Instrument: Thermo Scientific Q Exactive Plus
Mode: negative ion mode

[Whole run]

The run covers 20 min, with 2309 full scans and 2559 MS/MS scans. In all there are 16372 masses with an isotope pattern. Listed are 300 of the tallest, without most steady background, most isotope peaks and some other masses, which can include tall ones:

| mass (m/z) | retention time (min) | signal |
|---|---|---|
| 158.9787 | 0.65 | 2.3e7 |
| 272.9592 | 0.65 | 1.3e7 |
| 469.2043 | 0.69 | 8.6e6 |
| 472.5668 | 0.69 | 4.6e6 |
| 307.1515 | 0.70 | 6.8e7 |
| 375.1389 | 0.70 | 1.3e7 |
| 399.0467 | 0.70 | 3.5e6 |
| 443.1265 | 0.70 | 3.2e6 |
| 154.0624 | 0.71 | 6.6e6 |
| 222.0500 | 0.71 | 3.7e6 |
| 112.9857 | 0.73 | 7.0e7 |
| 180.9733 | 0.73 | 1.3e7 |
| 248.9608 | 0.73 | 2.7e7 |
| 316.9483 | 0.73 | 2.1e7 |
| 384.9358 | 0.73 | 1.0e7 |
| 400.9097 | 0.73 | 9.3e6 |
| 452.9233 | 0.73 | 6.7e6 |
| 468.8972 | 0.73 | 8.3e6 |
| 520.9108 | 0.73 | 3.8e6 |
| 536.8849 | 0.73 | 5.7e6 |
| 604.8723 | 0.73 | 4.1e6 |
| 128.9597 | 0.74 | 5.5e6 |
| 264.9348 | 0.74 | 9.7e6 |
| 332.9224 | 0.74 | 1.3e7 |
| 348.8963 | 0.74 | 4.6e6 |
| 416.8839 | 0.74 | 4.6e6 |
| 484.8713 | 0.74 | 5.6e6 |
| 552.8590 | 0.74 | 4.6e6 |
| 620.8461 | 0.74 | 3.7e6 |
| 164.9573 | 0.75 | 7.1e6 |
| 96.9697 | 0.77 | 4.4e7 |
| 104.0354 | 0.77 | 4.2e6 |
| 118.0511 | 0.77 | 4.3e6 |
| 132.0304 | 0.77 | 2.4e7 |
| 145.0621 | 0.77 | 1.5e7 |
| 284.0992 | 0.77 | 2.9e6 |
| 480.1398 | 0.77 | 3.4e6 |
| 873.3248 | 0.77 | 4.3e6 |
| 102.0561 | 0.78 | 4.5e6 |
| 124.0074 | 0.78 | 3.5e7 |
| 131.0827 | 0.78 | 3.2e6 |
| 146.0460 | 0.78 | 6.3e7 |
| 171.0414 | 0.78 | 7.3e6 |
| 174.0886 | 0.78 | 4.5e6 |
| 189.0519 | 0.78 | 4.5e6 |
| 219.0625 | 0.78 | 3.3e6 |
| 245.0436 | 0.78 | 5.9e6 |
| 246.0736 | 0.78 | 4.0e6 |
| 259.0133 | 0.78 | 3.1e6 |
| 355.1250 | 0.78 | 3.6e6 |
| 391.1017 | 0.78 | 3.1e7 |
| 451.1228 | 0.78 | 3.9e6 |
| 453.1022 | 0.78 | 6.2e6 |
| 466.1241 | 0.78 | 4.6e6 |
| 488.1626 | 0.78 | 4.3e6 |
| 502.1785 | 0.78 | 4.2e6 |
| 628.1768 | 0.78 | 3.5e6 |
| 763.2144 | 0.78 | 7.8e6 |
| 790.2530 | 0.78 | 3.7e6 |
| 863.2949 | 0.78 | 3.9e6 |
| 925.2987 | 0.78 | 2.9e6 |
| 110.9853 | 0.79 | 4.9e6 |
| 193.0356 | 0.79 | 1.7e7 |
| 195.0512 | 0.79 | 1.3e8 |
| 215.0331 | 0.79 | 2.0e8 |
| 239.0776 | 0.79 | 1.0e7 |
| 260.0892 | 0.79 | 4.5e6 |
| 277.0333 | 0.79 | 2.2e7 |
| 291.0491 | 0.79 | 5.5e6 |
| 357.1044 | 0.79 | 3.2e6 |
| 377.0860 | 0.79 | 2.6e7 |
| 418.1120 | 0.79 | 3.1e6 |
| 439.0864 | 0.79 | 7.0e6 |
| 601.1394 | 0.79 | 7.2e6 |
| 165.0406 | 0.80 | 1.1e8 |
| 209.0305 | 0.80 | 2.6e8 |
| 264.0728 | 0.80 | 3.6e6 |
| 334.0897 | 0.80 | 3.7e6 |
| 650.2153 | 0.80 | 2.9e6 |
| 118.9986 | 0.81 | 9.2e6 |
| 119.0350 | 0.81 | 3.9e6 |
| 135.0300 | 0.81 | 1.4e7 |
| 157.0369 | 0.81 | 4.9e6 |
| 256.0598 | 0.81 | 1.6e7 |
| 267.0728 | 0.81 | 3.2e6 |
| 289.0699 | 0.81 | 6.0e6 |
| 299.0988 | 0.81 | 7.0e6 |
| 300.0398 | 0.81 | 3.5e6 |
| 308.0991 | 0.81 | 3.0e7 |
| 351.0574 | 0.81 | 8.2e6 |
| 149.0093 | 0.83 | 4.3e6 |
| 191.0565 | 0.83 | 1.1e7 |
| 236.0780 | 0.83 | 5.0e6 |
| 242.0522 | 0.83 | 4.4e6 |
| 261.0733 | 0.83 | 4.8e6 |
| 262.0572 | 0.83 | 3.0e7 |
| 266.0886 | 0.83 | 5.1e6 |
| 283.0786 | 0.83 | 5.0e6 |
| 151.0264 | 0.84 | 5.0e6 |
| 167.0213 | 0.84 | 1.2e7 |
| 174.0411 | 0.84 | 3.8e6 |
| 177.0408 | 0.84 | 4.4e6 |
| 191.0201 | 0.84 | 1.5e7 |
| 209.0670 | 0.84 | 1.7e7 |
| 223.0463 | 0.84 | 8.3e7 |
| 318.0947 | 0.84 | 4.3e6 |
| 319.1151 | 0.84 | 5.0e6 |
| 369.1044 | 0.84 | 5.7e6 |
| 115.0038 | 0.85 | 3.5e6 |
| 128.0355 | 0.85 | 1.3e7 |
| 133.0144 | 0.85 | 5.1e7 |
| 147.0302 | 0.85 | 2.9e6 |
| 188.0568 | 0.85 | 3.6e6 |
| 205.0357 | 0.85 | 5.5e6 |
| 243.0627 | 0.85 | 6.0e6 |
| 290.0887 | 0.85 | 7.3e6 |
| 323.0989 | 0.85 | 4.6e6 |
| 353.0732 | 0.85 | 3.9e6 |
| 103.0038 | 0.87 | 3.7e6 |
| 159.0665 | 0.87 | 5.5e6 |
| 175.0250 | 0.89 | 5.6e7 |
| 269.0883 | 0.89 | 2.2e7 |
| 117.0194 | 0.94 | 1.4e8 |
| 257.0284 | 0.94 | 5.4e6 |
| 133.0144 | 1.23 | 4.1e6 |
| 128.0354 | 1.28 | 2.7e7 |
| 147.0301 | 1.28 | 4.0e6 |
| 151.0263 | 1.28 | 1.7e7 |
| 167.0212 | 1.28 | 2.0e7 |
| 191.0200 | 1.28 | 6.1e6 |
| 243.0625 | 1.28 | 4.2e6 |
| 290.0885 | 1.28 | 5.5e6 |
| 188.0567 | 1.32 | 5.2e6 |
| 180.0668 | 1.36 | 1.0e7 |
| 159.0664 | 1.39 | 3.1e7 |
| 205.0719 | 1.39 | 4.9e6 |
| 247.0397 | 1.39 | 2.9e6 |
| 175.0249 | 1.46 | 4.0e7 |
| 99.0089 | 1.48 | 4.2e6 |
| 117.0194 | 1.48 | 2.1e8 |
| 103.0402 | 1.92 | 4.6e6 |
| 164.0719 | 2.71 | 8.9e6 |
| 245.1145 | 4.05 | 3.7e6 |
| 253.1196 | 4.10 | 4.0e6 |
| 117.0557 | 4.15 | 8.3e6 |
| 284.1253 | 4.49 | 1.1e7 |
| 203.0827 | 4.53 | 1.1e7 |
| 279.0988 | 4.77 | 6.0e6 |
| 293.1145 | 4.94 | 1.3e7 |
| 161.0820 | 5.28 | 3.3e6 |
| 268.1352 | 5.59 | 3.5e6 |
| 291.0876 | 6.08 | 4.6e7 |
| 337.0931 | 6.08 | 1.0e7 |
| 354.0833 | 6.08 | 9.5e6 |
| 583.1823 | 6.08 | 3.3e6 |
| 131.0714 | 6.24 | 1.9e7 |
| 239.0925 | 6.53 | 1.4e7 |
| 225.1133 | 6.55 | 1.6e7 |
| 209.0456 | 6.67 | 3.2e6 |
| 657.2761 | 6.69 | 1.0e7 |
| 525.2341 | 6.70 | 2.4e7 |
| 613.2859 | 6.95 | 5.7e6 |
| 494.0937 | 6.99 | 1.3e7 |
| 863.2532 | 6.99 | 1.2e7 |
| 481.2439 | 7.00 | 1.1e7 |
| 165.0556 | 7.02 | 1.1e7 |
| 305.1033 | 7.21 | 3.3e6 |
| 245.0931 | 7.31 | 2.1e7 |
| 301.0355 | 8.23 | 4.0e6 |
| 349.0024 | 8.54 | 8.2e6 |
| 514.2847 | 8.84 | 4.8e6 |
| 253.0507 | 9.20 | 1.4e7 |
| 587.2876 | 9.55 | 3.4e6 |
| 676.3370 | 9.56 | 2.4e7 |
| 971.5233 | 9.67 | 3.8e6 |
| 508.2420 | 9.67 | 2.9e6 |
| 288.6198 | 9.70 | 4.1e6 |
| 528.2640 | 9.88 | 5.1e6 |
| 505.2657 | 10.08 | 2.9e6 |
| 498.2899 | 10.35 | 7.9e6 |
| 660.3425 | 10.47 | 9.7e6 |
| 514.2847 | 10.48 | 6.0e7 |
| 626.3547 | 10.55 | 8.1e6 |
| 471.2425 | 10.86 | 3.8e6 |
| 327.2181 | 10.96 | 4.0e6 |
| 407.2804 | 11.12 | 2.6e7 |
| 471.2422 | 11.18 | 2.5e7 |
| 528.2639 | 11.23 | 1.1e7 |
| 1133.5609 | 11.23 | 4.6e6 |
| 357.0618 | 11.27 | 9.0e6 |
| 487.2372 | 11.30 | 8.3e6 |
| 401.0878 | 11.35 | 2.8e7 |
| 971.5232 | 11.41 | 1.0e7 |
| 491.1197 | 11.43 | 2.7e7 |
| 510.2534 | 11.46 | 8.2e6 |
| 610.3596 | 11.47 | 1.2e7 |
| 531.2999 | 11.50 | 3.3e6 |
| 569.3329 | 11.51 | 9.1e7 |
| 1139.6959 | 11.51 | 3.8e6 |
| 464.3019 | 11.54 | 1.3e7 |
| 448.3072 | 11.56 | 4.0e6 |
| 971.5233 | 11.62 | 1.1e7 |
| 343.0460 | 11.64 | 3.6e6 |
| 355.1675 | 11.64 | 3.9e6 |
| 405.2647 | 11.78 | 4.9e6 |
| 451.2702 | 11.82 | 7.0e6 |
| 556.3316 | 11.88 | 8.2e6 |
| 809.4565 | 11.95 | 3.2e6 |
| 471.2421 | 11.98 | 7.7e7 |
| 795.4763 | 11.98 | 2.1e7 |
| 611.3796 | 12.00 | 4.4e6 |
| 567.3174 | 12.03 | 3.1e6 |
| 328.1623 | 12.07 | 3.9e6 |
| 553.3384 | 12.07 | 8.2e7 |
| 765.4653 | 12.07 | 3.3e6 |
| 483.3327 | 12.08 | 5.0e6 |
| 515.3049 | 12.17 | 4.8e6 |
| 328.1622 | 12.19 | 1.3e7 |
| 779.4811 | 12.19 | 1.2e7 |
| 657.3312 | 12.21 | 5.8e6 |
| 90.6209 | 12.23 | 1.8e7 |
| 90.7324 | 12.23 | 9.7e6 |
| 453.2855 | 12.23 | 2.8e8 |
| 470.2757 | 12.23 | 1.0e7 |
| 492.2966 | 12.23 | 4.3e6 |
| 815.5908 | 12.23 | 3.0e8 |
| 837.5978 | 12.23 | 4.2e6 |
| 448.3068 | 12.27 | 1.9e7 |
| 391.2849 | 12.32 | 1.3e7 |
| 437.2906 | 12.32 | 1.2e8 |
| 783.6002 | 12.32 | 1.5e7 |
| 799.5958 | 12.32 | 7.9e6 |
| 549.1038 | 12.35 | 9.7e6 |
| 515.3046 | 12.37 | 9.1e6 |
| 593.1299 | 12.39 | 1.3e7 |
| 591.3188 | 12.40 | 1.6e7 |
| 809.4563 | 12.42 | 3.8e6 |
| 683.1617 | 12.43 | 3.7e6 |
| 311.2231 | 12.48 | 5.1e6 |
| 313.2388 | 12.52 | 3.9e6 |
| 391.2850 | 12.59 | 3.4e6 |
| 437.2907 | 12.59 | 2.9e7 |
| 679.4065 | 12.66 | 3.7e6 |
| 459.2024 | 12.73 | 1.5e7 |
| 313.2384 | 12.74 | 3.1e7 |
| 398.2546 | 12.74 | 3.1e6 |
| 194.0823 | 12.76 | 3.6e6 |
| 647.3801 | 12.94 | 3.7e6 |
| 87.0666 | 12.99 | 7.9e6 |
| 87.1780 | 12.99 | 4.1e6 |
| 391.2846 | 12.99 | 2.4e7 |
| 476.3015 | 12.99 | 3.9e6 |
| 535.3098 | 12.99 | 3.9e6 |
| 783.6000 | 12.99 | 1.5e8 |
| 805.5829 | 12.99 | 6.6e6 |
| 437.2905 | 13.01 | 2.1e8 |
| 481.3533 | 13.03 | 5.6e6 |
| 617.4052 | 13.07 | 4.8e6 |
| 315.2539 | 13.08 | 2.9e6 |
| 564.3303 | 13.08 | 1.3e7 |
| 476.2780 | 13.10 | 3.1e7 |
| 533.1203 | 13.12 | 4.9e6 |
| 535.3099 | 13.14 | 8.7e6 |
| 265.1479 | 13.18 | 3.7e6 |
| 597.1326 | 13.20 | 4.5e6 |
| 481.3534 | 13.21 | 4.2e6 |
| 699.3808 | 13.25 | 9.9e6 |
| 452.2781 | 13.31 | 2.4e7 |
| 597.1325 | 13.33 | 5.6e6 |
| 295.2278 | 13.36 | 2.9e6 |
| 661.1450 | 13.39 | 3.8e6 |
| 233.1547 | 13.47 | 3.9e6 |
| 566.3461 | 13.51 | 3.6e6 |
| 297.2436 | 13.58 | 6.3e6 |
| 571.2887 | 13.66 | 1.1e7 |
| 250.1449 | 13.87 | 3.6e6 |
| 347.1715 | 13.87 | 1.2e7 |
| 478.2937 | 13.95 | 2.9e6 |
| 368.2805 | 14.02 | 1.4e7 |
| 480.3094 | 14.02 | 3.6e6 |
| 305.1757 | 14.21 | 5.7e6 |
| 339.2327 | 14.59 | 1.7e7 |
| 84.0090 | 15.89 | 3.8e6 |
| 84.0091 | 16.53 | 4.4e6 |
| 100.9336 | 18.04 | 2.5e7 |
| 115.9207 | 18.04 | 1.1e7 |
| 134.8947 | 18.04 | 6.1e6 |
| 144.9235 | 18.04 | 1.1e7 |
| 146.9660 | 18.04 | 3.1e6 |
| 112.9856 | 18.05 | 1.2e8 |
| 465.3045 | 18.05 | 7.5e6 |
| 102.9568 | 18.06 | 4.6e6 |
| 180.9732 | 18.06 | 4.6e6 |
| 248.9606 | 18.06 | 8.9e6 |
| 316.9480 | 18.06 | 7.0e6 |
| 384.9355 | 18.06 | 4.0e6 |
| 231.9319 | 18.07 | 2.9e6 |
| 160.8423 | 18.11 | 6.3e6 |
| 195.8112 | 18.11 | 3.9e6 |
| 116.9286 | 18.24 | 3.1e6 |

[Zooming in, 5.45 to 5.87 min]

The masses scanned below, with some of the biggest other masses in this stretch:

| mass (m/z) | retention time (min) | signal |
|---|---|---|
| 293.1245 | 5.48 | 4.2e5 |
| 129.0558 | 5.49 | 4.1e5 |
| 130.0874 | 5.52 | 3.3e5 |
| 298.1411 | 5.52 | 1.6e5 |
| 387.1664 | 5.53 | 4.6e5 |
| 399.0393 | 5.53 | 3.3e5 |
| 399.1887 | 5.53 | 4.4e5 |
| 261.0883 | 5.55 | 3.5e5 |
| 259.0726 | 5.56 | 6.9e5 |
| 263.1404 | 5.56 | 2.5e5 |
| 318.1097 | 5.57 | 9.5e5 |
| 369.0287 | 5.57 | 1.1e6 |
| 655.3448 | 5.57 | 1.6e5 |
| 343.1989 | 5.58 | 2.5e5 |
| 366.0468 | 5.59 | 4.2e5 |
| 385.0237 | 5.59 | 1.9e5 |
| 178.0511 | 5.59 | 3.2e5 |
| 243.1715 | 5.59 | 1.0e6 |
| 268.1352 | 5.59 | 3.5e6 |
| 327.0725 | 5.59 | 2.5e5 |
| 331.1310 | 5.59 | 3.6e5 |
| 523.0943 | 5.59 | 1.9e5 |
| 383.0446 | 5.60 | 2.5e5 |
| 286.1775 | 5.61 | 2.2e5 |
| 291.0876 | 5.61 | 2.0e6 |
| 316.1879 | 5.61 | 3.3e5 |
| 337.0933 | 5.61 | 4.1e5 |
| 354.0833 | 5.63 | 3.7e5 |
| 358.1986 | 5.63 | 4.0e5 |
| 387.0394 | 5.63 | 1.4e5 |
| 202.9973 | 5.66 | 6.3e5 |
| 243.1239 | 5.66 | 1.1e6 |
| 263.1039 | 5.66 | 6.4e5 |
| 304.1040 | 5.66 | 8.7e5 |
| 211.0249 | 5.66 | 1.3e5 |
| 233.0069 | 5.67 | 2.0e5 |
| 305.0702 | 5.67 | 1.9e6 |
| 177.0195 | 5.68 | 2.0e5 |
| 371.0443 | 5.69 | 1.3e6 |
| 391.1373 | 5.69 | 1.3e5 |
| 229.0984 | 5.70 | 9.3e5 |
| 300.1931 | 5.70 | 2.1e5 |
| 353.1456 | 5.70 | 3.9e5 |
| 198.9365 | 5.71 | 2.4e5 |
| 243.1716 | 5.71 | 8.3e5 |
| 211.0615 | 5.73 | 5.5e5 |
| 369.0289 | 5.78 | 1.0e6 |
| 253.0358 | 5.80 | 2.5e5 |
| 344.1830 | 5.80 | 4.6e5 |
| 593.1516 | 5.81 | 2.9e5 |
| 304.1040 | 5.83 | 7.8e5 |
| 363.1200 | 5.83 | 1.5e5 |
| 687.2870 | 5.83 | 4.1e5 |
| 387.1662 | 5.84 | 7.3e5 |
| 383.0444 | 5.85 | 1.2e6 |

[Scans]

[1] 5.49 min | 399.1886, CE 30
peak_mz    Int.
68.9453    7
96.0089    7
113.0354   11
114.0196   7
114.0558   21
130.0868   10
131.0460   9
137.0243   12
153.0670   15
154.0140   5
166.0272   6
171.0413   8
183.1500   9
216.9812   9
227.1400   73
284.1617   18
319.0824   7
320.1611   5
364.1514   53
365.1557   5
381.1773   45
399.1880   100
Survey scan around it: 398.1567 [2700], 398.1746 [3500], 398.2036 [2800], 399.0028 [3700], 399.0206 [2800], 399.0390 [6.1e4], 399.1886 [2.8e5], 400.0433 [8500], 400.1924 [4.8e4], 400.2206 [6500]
Likely formula C17H28N4O7 ([M-H]-, ion C17H27N4O7-).
Ranked candidates for C17H28N4O7 [M-H]-: CCC(C)C(NC(=O)C1CCCN1C(=O)CNC(=O)C(N)CC(=O)O)C(=O)O (in silico), p=6% | CC(C)CC(NC(=O)C1CCCN1C(=O)CNC(=O)C(N)CC(=O)O)C(=O)O (in silico), p=6% | something else, p=88%
Fragment ions: 96.0089 C4H2NO2- | 113.0354 C4H5N2O2- | 114.0196 C4H4NO3- | 114.0558 C5H8NO2- | 130.0868 C6H12NO2- | 131.0460 C4H7N2O3- | 137.0243 C7H5O3- | 153.0670 C7H9N2O2- | 154.0140 C6H4NO4- | 171.0413 C6H7N2O4- | 183.1500 C10H19N2O- | 227.1400 C11H19N2O3- | 284.1617 C13H22N3O4- | 320.1611 C16H22N3O4- loss of CH5NO3 | 364.1514 C17H22N3O6- loss of H2O + NH3 | 381.1773 C17H25N4O6- loss of H2O | 399.1880 precursor

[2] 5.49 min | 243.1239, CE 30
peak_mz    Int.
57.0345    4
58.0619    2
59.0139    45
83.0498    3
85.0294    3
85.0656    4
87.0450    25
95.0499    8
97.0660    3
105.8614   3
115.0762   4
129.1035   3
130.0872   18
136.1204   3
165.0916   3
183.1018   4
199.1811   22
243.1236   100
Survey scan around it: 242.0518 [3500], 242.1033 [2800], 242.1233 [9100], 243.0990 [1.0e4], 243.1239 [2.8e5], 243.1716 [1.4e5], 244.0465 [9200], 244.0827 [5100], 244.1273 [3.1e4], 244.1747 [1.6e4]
Composition C12H19O5-; not identified further. May be an in-source fragment.
Fragment ions: 57.0345 C3H5O- | 59.0139 C2H3O2- | 83.0498 C5H7O- | 85.0294 C4H5O2- | 85.0656 C5H9O- | 87.0450 C4H7O2- | 95.0499 C6H7O- | 97.0660 C6H9O- | 115.0762 C6H11O2- | 165.0916 C10H13O2- loss of C2H6O3 | 183.1018 C10H15O3- loss of C2H4O2 | 243.1236 precursor

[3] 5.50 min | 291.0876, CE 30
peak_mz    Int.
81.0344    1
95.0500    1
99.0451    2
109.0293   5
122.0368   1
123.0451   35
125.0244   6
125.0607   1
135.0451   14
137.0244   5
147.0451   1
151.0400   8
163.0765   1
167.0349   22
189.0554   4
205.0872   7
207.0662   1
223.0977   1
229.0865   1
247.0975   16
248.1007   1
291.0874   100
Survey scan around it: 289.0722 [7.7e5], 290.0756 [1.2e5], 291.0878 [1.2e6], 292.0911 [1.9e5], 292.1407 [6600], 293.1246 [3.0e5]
Composition C15H15O6-; not identified further.
Fragment ions: 99.0451 C5H7O2- | 109.0293 C6H5O2- | 123.0451 C7H7O2- | 125.0244 C6H5O3- | 135.0451 C8H7O2- | 137.0244 C7H5O3- | 151.0400 C8H7O3- | 167.0349 C8H7O4- | 189.0554 C11H9O3- | 205.0872 C12H13O3- loss of C3H2O3 | 247.0975 C14H15O4- loss of CO2 | 291.0874 precursor

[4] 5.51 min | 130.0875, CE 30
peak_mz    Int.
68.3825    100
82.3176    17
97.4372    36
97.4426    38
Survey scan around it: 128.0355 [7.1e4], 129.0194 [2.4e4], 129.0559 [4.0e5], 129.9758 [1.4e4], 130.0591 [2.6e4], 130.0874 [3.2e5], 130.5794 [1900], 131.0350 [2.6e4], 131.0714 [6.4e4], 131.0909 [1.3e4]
Comes out with scan 1, which has this ion among its fragments, so it may be a piece broken off in the ion source. Without that clue: Composition C6H12NO2-; not identified further. A better scan would help confirm this. Much of the strong signal is not assigned to this ion.

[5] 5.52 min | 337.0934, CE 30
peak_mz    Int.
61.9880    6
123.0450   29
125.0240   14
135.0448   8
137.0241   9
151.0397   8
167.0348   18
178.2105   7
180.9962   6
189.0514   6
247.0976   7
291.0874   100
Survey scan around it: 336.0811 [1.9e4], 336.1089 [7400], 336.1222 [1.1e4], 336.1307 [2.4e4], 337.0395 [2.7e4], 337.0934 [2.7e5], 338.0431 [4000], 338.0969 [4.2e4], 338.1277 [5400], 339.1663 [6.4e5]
Appears at about the same time as scan 3, and together they fit one molecule, C15H16O6, as [M-H]- there and [M+HCOO]- here. The ion is then C16H17O8-.
Fragment ions: 123.0450 C7H7O2- | 125.0240 C6H5O3- | 135.0448 C8H7O2- | 137.0241 C7H5O3- | 151.0397 C8H7O3- | 167.0348 C8H7O4- | 247.0976 C14H15O4- loss of C2H2O4 | 291.0874 C15H15O6- loss of CH2O2

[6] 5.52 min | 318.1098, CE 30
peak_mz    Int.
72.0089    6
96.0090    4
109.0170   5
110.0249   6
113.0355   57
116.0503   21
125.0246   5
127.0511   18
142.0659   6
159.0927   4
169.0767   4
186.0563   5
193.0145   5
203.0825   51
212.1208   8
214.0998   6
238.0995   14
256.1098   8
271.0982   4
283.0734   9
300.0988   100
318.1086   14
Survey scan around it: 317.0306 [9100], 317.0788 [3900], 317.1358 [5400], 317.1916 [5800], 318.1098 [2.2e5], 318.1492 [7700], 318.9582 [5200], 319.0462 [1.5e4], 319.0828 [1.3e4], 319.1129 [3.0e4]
Likely aspartyltryptophan, NC(CC(=O)O)C(=O)NC(Cc1c[nH]c2ccccc12)C(=O)O or a close isomer (C15H17N3O5, [M-H]-).
Fragment ions: 72.0089 C2H2NO2- | 96.0090 C4H2NO2- | 110.0249 C5H4NO2- | 113.0355 C4H5N2O2- | 116.0503 C8H6N- | 125.0246 C6H5O3- | 127.0511 C5H7N2O2- | 142.0659 C10H8N- | 159.0927 C10H11N2- | 186.0563 C11H8NO2- | 193.0145 C9H5O5- | 203.0825 C11H11N2O2- | 256.1098 C14H14N3O2- loss of CH2O3 | 300.0988 C15H14N3O4- loss of H2O | 318.1086 precursor

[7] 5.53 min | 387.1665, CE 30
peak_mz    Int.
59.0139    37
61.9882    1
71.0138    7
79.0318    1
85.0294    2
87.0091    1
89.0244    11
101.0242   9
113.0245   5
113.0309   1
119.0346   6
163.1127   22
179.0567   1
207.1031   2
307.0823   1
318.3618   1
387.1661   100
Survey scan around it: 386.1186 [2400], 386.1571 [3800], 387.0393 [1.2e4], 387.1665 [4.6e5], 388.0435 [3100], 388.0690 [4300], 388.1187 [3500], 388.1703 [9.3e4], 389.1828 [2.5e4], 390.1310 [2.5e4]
Likely formula C18H28O9 ([M-H]-, ion C18H27O9-).
Fragment ions: 59.0139 C2H3O2- | 71.0138 C3H3O2- | 85.0294 C4H5O2- | 89.0244 C3H5O3- | 101.0242 C4H5O3- | 113.0245 C5H5O3- | 119.0346 C4H7O4- | 163.1127 C11H15O- | 207.1031 C12H15O3- | 387.1661 precursor

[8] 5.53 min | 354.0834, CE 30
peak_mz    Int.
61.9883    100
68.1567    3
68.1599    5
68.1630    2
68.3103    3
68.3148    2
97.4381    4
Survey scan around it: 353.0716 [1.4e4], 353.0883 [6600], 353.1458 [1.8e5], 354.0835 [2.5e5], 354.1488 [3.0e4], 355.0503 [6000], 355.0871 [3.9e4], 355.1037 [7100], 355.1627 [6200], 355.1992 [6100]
Elutes with scan 3, and together they fit one molecule, C15H16O6, as [M-H]- there and [M+NO3]- here. So this ion is probably C15H16NO9-.

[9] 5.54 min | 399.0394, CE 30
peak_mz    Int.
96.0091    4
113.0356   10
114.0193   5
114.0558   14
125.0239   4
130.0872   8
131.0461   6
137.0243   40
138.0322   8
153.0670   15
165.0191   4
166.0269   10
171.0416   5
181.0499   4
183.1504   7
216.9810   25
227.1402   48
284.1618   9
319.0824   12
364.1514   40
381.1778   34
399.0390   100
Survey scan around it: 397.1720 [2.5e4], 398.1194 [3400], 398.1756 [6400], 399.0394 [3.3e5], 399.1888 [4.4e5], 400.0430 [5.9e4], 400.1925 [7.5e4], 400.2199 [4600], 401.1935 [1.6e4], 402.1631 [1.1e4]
No formula scored well. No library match. The spectrum may be mixed.

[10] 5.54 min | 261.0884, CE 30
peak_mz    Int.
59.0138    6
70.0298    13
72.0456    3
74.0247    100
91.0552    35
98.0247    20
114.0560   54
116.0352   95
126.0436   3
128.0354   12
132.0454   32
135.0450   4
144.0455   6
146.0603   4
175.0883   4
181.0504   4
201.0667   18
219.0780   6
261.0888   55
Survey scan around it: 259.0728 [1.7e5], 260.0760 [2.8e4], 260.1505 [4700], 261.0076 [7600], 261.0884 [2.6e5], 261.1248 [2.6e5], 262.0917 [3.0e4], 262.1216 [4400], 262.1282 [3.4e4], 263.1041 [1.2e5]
Composition C13H13N2O4-; not identified further.
Fragment ions: 59.0138 C2H3O2- | 70.0298 C3H4NO- | 74.0247 C2H4NO2- | 91.0552 C7H7- | 98.0247 C4H4NO2- | 114.0560 C5H8NO2- | 116.0352 C4H6NO3- | 128.0354 C5H6NO3- | 132.0454 C8H6NO- | 144.0455 C9H6NO- | 146.0603 C9H8NO- | 175.0883 C10H11N2O- loss of C3H2O3 | 181.0504 C9H9O4- loss of C4H4N2 | 201.0667 C11H9N2O2- loss of C2H4O2 | 219.0780 C11H11N2O3- loss of C2H2O | 261.0888 precursor

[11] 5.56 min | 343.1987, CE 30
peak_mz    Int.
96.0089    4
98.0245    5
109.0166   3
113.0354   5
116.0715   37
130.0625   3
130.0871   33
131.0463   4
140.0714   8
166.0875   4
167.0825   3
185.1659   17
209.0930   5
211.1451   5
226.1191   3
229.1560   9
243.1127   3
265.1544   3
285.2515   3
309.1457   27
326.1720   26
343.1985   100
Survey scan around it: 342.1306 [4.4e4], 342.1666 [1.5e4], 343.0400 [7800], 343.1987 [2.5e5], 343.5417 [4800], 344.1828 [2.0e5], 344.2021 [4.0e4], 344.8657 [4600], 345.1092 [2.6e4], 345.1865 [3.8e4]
Likely formula C15H28N4O5 ([M-H]-, ion C15H27N4O5-).
Fragment ions: 96.0089 C4H2NO2- | 98.0245 C4H4NO2- | 113.0354 C4H5N2O2- | 116.0715 C5H10NO2- | 130.0625 C4H8N3O2- | 130.0871 C6H12NO2- | 131.0463 C4H7N2O3- | 140.0714 C7H10NO2- | 166.0875 C9H12NO2- | 167.0825 C8H11N2O2- | 185.1659 C10H21N2O- | 209.0930 C10H13N2O3- | 211.1451 C11H19N2O2- | 226.1191 C10H16N3O3- | 229.1560 C11H21N2O3- | 326.1720 C15H24N3O5- loss of NH3 | 343.1985 precursor

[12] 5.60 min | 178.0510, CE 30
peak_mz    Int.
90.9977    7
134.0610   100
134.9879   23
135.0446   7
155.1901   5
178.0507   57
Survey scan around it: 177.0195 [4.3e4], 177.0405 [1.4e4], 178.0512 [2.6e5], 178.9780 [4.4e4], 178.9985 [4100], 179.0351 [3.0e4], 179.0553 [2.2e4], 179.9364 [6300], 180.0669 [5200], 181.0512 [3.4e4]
Likely formula C9H9NO3 ([M-H]-, ion C9H8NO3-).
Fragment ions: 134.0610 C8H8NO- loss of CO2 | 135.0446 C8H7O2- loss of HNCO | 178.0507 precursor

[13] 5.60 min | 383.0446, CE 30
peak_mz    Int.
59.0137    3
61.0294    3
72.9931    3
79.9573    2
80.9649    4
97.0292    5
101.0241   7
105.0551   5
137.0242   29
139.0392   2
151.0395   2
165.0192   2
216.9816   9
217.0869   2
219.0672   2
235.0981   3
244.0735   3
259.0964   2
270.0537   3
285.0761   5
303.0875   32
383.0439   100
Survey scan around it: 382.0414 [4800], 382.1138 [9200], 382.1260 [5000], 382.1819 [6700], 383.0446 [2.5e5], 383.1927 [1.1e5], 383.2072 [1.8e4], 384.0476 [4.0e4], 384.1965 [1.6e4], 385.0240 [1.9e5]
Tentatively 3'-Methylepicatechin-4'-sulfate, COc1cc(C2Oc3cc(O)cc(O)c3CC2O)ccc1OS(=O)(=O)O or a related isomer (C16H16O9S, [M-H]-).
Fragment ions: 59.0137 C2H3O2- | 61.0294 C2H5O2- | 72.9931 C2HO3- | 80.9649 HO3S- | 97.0292 C5H5O2- | 101.0241 C4H5O3- | 105.0551 C4H9O3- | 137.0242 C7H5O3- | 139.0392 C7H7O3- | 151.0395 C8H7O3- | 165.0192 C8H5O4- | 216.9816 C7H5O6S- | 217.0869 C13H13O3- | 235.0981 C13H15O4- | 285.0761 C16H13O5- loss of H2O4S | 303.0875 C16H15O6- loss of SO3 | 383.0439 precursor

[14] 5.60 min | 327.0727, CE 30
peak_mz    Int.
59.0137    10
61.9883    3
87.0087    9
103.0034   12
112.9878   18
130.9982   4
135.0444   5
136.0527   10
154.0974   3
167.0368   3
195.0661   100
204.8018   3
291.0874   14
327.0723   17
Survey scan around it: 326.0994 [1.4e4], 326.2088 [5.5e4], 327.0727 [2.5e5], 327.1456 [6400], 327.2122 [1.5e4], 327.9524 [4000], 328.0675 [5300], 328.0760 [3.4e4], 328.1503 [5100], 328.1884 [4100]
Likely formula C14H16O9 ([M-H]-, ion C14H15O9-).
Ranked candidates for C14H16O9 [M-H]-: COc1cc(CCC(=O)O)ccc1OC(=O)C(O)C(O)C(=O)O (in silico), p=6% | COc1cc(CCC(=O)OC(C(=O)O)C(O)C(=O)O)ccc1O (in silico), p=6% | something else, p=88%
Fragment ions: 59.0137 C2H3O2- | 87.0087 C3H3O3- | 103.0034 C3H3O4- | 112.9878 C4HO4- | 130.9982 C4H3O5- | 135.0444 C8H7O2- | 195.0661 C10H11O4- | 327.0723 precursor

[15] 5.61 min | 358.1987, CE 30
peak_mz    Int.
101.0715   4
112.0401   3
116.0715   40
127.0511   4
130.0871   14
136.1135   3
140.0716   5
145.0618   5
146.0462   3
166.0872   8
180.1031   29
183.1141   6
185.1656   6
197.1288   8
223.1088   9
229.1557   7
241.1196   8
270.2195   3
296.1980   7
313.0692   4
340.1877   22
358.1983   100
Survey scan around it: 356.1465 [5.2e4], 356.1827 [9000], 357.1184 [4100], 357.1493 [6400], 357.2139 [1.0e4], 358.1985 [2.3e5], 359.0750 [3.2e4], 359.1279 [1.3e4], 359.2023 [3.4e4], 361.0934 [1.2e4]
Likely formula C16H29N3O6 ([M-H]-, ion C16H28N3O6-).
Ranked candidates for C16H29N3O6 [M-H]-: Glu-Leu-Val, CC(C)CC(NC(=O)C(N)CCC(=O)O)C(=O)NC(C(=O)O)C(C)C, p=19% | Glu-Ile-Val, CCC(C)C(NC(=O)C(N)CCC(=O)O)C(=O)NC(C(=O)O)C(C)C, p=10% | something else, p=71%
Fragment ions: 101.0715 C4H9N2O- | 112.0401 C5H6NO2- | 116.0715 C5H10NO2- | 127.0511 C5H7N2O2- | 130.0871 C6H12NO2- | 136.1135 C9H14N- | 140.0716 C7H10NO2- | 145.0618 C5H9N2O3- | 146.0462 C5H8NO4- | 166.0872 C9H12NO2- | 180.1031 C10H14NO2- | 183.1141 C9H15N2O2- | 185.1656 C10H21N2O- | 197.1288 C10H17N2O2- | 223.1088 C11H15N2O3- | 229.1557 C11H21N2O3- | 241.1196 C11H17N2O4- | 270.2195 C14H28N3O2- loss of C2O4 | 296.1980 C15H26N3O3- loss of CH2O3 | 340.1877 C16H26N3O5- loss of H2O | 358.1983 precursor

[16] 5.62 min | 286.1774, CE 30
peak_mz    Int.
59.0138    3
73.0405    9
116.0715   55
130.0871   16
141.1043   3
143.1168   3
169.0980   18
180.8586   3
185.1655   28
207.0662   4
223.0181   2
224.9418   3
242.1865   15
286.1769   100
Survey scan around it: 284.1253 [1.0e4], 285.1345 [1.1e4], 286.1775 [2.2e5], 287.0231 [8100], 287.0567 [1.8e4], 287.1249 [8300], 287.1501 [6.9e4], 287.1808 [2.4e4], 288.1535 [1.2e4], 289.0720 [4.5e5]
Likely formula C13H25N3O4 ([M-H]-, ion C13H24N3O4-).
Ranked candidates for C13H25N3O4 [M-H]-: Gly-Val-Leu, CC(C)CC(NC(=O)C(NC(=O)CN)C(C)C)C(=O)O, p=5% | Gly-Val-Ile, CCC(C)C(NC(=O)C(NC(=O)CN)C(C)C)C(=O)O, p=5% | something else, p=90%
Fragment ions: 59.0138 C2H3O2- | 73.0405 C2H5N2O- | 116.0715 C5H10NO2- | 130.0871 C6H12NO2- | 169.0980 C8H13N2O2- | 185.1655 C10H21N2O- | 242.1865 C12H24N3O2- loss of CO2 | 286.1769 precursor

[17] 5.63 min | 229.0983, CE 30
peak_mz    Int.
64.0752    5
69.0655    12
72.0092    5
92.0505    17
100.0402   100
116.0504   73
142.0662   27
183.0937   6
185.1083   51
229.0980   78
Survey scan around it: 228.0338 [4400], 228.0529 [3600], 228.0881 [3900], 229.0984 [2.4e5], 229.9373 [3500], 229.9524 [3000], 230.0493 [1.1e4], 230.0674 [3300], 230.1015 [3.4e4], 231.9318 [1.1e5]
Putatively Tetrahydroharman-3-carboxylic acid (C13H14N2O2, [M-H]-): CC1NC(C(=O)O)Cc2c1[nH]c1ccccc21.
Fragment ions: 72.0092 C2H2NO2- | 92.0505 C6H6N- | 100.0402 C4H6NO2- | 116.0504 C8H6N- | 142.0662 C10H8N- loss of C3H5NO2 | 185.1083 C12H13N2- loss of CO2 | 229.0980 precursor

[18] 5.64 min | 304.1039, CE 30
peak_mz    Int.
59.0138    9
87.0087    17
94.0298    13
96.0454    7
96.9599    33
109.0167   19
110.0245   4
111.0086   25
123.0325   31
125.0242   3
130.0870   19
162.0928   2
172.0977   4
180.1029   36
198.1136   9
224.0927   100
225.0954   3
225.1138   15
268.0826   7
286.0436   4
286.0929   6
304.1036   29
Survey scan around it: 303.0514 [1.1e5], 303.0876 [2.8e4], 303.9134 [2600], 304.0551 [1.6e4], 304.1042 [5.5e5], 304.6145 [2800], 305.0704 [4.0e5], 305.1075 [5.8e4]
Likely formula C12H19NO8 ([M-H]-, ion C12H18NO8-).
Ranked candidates for C12H19NO8 [M-H]-: CC(C)CC(NC(=O)C(O)(CC(=O)O)CC(=O)O)C(=O)O (in silico), p=7% | CCC(C)C(NC(=O)C(O)(CC(=O)O)CC(=O)O)C(=O)O (in silico), p=5% | CC(C)CC(NC(=O)CC(O)(CC(=O)O)C(=O)O)C(=O)O (in silico), p=3% | something else, p=85%
Fragment ions: 59.0138 C2H3O2- | 87.0087 C3H3O3- | 94.0298 C5H4NO- | 96.0454 C5H6NO- | 109.0167 C5H3NO2-• | 111.0086 C5H3O3- | 123.0325 C6H5NO2-• | 130.0870 C6H12NO2- | 180.1029 C10H14NO2- | 198.1136 C10H16NO3- | 224.0927 C11H14NO4- loss of CH4O4 | 268.0826 C12H14NO6- loss of 2 H2O | 286.0929 C12H16NO7- loss of H2O | 304.1036 precursor

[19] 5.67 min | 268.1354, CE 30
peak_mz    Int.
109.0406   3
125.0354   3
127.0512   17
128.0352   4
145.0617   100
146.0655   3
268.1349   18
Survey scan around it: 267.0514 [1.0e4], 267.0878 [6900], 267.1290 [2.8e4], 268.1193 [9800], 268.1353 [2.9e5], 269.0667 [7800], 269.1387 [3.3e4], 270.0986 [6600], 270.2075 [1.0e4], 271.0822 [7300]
No formula scored well. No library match.

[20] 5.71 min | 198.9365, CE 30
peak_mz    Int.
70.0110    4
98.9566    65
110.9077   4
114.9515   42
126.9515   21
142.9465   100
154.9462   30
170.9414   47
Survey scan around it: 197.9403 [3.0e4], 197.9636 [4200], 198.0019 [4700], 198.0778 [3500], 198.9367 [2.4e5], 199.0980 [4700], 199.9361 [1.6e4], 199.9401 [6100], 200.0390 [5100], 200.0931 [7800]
Likely inorganic or metal-containing ion.

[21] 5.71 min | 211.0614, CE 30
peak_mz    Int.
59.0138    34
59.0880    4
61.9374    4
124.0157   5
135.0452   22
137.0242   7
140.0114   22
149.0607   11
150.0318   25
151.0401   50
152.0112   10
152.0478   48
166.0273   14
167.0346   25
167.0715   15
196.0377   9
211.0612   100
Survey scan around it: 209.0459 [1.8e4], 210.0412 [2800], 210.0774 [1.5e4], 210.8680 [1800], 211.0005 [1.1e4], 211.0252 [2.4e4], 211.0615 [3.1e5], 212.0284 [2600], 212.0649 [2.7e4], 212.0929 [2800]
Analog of 4Hydroxy3MEthoxyPhenylPropionic acid (COc1cc(CCC(=O)O)ccc1O); mass difference +15.9949, +O. Ion C10H11O5-, neutral C10H12O5. Treat the relationship as a lead only.
Fragment ions: 59.0138 C2H3O2- | 135.0452 C8H7O2- loss of C2H4O3 | 137.0242 C7H5O3- loss of C3H6O2 | 140.0114 C6H4O4-• | 149.0607 C9H9O2- loss of CH2O3 | 150.0318 C8H6O3-• | 151.0401 C8H7O3- loss of C2H4O2 | 152.0478 C8H8O3-• | 166.0273 C8H6O4-• | 167.0346 C8H7O4- loss of C2H4O | 167.0715 C9H11O3- loss of CO2 | 211.0612 precursor

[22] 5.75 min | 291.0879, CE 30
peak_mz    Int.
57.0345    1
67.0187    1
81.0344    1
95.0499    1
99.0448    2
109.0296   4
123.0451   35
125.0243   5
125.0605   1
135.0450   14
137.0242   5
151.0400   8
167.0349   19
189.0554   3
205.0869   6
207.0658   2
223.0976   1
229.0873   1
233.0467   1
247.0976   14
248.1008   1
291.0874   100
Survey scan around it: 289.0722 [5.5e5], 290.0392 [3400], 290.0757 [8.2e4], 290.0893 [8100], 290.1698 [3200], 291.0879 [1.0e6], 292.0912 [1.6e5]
Tentatively Oc1cc(O)c(CC(O)Cc2ccc(O)c(O)c2)c(O)c1 or a related isomer (C15H16O6, [M-H]-).
Ranked candidates for C15H16O6 [M-H]-: Oc1cc(O)c(CC(O)Cc2ccc(O)c(O)c2)c(O)c1, p=32% | OC1=CCC(C2Oc3cc(O)cc(O)c3CC2O)C=C1O, p=6% | Oc1cc(O)cc(CC(O)Cc2c(O)cc(O)cc2O)c1, p=3% | something else, p=59%
Fragment ions: 99.0448 C5H7O2- | 109.0296 C6H5O2- | 123.0451 C7H7O2- | 125.0243 C6H5O3- | 135.0450 C8H7O2- | 137.0242 C7H5O3- | 151.0400 C8H7O3- | 167.0349 C8H7O4- | 189.0554 C11H9O3- | 205.0869 C12H13O3- loss of C3H2O3 | 207.0658 C11H11O4- loss of C4H4O2 | 247.0976 C14H15O4- loss of CO2 | 291.0874 precursor

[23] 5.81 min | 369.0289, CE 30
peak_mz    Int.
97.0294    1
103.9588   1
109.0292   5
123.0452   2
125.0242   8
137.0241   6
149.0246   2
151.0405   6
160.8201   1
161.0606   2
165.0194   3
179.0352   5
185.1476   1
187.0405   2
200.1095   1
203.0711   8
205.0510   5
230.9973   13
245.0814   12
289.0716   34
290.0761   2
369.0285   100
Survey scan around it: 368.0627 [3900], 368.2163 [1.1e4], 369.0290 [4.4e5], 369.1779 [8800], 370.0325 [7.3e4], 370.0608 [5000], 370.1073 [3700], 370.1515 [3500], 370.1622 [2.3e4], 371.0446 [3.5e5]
Tentatively Catechin 3'-sulfate, O=S(=O)(O)Oc1cc(C2Oc3cc(O)cc(O)c3CC2O)ccc1O or a related isomer (C15H14O9S, [M-H]-).
Fragment ions: 97.0294 C5H5O2- | 109.0292 C6H5O2- | 123.0452 C7H7O2- | 125.0242 C6H5O3- | 137.0241 C7H5O3- | 149.0246 C8H5O3- | 151.0405 C8H7O3- | 161.0606 C10H9O2- | 165.0194 C8H5O4- | 179.0352 C9H7O4- | 187.0405 C11H7O3- | 203.0711 C12H11O3- | 205.0510 C11H9O4- | 230.9973 C8H7O6S- | 245.0814 C14H13O4- | 289.0716 C15H13O6- loss of SO3 | 369.0285 precursor

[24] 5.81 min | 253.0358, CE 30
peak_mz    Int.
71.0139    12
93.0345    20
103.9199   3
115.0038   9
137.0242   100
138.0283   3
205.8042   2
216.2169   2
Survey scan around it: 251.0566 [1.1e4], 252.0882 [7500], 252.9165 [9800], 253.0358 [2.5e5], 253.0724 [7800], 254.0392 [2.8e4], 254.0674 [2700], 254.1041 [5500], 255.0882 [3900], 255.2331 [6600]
Likely formula C11H10O7 ([M-H]-, ion C11H9O7-).
Ranked candidates for C11H10O7 [M-H]-: 2-(4-hydroxybenzoyl)oxybutanedioic acid, O=C(O)CC(OC(=O)c1ccc(O)cc1)C(=O)O, p=10% | 2-(2-hydroxybenzoyl)oxybutanedioic acid, O=C(O)CC(OC(=O)c1ccccc1O)C(=O)O (in silico), p=5% | something else, p=85%
Fragment ions: 71.0139 C3H3O2- | 93.0345 C6H5O- | 115.0038 C4H3O4- | 137.0242 C7H5O3-

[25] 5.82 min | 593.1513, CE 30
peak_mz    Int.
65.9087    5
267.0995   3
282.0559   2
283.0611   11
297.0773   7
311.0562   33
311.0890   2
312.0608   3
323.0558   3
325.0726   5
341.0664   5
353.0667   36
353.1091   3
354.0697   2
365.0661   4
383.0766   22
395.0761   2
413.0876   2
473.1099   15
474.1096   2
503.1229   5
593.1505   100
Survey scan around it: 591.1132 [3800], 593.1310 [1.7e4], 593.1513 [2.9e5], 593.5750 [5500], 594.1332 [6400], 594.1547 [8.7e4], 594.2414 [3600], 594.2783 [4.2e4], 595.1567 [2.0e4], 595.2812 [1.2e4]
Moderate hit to Vicenin 2, c12c(O)c(C3OC(CO)C(O)C(O)C3O)c(O)c(C3OC(CO)C(O)C(O)C3O)c1oc(-c1ccc(O)cc1)cc2=O; C27H30O15 as [M-H]-. The formula is firmer than the structure. Could also be 5,7-dihydroxy-3-(4-hydroxyphenyl)-6,8-bis[3,4,5-trihydroxy-6-(hydroxymethyl)oxan-2-yl]chromen-4-one (O=c1c(-c2ccc(O)cc2)coc2c(C3OC(CO)C(O)C(O)C3O)c(O)c(C3OC(CO)C(O)C(O)C3O)c(O)c12).
Fragment ions: 297.0773 C17H13O5- | 311.0562 C17H11O6- | 323.0558 C18H11O6- | 353.0667 C19H13O7- | 365.0661 C20H13O7- | 383.0766 C20H15O8- | 395.0761 C21H15O8- | 413.0876 C21H17O9- | 473.1099 C23H21O11- | 593.1505 precursor

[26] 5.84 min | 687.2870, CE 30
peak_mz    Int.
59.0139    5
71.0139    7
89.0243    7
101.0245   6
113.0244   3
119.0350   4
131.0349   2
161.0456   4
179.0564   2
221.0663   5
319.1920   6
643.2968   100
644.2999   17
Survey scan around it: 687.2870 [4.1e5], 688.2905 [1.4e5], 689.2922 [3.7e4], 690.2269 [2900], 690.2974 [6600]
Likely formula C32H48O16 ([M-H]-, ion C32H47O16-).
Ranked candidates for C32H48O16 [M-H]-: C=C1C2CCC3C4(C)CC(OC5OC(CO)C(O)C(O)C5OC5OC(CO)C(O)C(O)C5O)CC(C(=O)O)(C(=O)O)C4CCC3(C2)C1O (in silico), p=11% | something else, p=89%
Fragment ions: 59.0139 C2H3O2- | 71.0139 C3H3O2- | 89.0243 C3H5O3- | 101.0245 C4H5O3- | 119.0350 C4H7O4- | 161.0456 C6H9O5- | 221.0663 C8H13O7- | 319.1920 C19H27O4- | 643.2968 C31H47O14- loss of CO2

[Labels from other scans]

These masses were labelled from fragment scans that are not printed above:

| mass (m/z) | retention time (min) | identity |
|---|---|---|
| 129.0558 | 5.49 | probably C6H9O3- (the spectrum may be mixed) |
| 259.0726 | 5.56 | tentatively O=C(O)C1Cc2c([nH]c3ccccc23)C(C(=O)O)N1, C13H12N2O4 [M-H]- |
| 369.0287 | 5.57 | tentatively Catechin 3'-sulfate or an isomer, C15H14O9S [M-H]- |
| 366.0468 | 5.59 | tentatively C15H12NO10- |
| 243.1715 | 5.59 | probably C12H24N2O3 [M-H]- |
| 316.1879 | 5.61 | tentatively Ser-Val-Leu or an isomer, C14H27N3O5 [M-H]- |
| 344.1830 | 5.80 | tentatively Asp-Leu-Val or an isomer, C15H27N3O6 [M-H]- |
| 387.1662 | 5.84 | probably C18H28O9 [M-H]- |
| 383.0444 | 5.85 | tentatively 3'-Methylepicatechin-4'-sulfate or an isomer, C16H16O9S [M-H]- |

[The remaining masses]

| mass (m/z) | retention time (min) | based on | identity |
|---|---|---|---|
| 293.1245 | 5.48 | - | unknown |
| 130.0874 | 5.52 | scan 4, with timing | C6H12NO2-, probably an in-source fragment of the molecule that gives 399.1887 (C17H28N4O7) |
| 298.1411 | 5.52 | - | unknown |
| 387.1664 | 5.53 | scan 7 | probably C18H28O9 [M-H]- |
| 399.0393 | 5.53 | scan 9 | unknown |
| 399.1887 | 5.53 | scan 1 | probably C17H28N4O7 [M-H]- |
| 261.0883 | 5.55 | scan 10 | C13H13N2O4- |
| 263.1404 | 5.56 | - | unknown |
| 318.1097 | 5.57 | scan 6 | likely aspartyltryptophan or an isomer, C15H17N3O5 [M-H]- |
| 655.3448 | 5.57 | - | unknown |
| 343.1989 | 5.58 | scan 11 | probably C15H28N4O5 [M-H]- |
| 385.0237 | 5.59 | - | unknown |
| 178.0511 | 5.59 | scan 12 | probably C9H9NO3 [M-H]- |
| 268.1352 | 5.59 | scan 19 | unknown |
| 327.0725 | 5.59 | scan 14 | probably C14H16O9 [M-H]- |
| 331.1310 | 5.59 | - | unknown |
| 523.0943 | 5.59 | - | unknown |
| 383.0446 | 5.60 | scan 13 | tentatively 3'-Methylepicatechin-4'-sulfate or an isomer, C16H16O9S [M-H]- |
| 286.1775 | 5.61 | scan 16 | probably C13H25N3O4 [M-H]- |
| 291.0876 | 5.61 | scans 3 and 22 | tentatively Oc1cc(O)c(CC(O)Cc2ccc(O)c(O)c2)c(O)c1 or an isomer, C15H16O6 [M-H]- |
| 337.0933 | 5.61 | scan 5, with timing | probably [M+HCOO]- of the molecule that gives 291.0876 (tentatively Oc1cc(O)c(CC(O)Cc2ccc(O)c(O)c2)c(O)c1 or an isomer) |
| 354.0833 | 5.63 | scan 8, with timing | probably [M+NO3]- of the molecule that gives 291.0876 (tentatively Oc1cc(O)c(CC(O)Cc2ccc(O)c(O)c2)c(O)c1 or an isomer) |
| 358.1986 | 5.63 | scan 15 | probably C16H29N3O6 [M-H]- |
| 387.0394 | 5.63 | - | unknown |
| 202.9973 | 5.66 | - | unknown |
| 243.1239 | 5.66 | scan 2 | probably C12H19O5- |
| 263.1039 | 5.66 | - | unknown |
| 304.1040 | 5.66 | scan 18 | probably C12H19NO8 [M-H]- |
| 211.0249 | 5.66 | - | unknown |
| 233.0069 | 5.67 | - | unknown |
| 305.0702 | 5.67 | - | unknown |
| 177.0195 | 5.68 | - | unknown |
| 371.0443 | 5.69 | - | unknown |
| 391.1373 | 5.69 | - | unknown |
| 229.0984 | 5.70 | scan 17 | putatively Tetrahydroharman-3-carboxylic acid, C13H14N2O2 [M-H]- |
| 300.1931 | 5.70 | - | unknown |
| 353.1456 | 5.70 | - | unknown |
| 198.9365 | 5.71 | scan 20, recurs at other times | probably an inorganic or metal-containing ion (perhaps background, or a peak's tail) |
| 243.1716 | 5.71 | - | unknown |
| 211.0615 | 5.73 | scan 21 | C10H11O5- |
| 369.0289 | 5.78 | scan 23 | tentatively Catechin 3'-sulfate or an isomer, C15H14O9S [M-H]- |
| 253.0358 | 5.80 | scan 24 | probably C11H10O7 [M-H]- |
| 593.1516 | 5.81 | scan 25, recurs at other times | tentatively Vicenin 2 or an isomer, C27H30O15 [M-H]- (perhaps background, or a peak's tail) |
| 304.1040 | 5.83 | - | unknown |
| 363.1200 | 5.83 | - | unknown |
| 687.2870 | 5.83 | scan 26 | probably C32H48O16 [M-H]- |

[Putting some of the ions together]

- At 5.53 min, 2 masses probably come from one molecule, C17H28N4O7: 399.1887 [M-H]- and 130.0874 fragment.
- At 5.61 min, 3 masses probably come from one molecule, tentatively Oc1cc(O)c(CC(O)Cc2ccc(O)c(O)c2)c(O)c1 or an isomer (C15H16O6): 291.0876 [M-H]-, 337.0933 [M+HCOO]- and 354.0833 [M+NO3]-.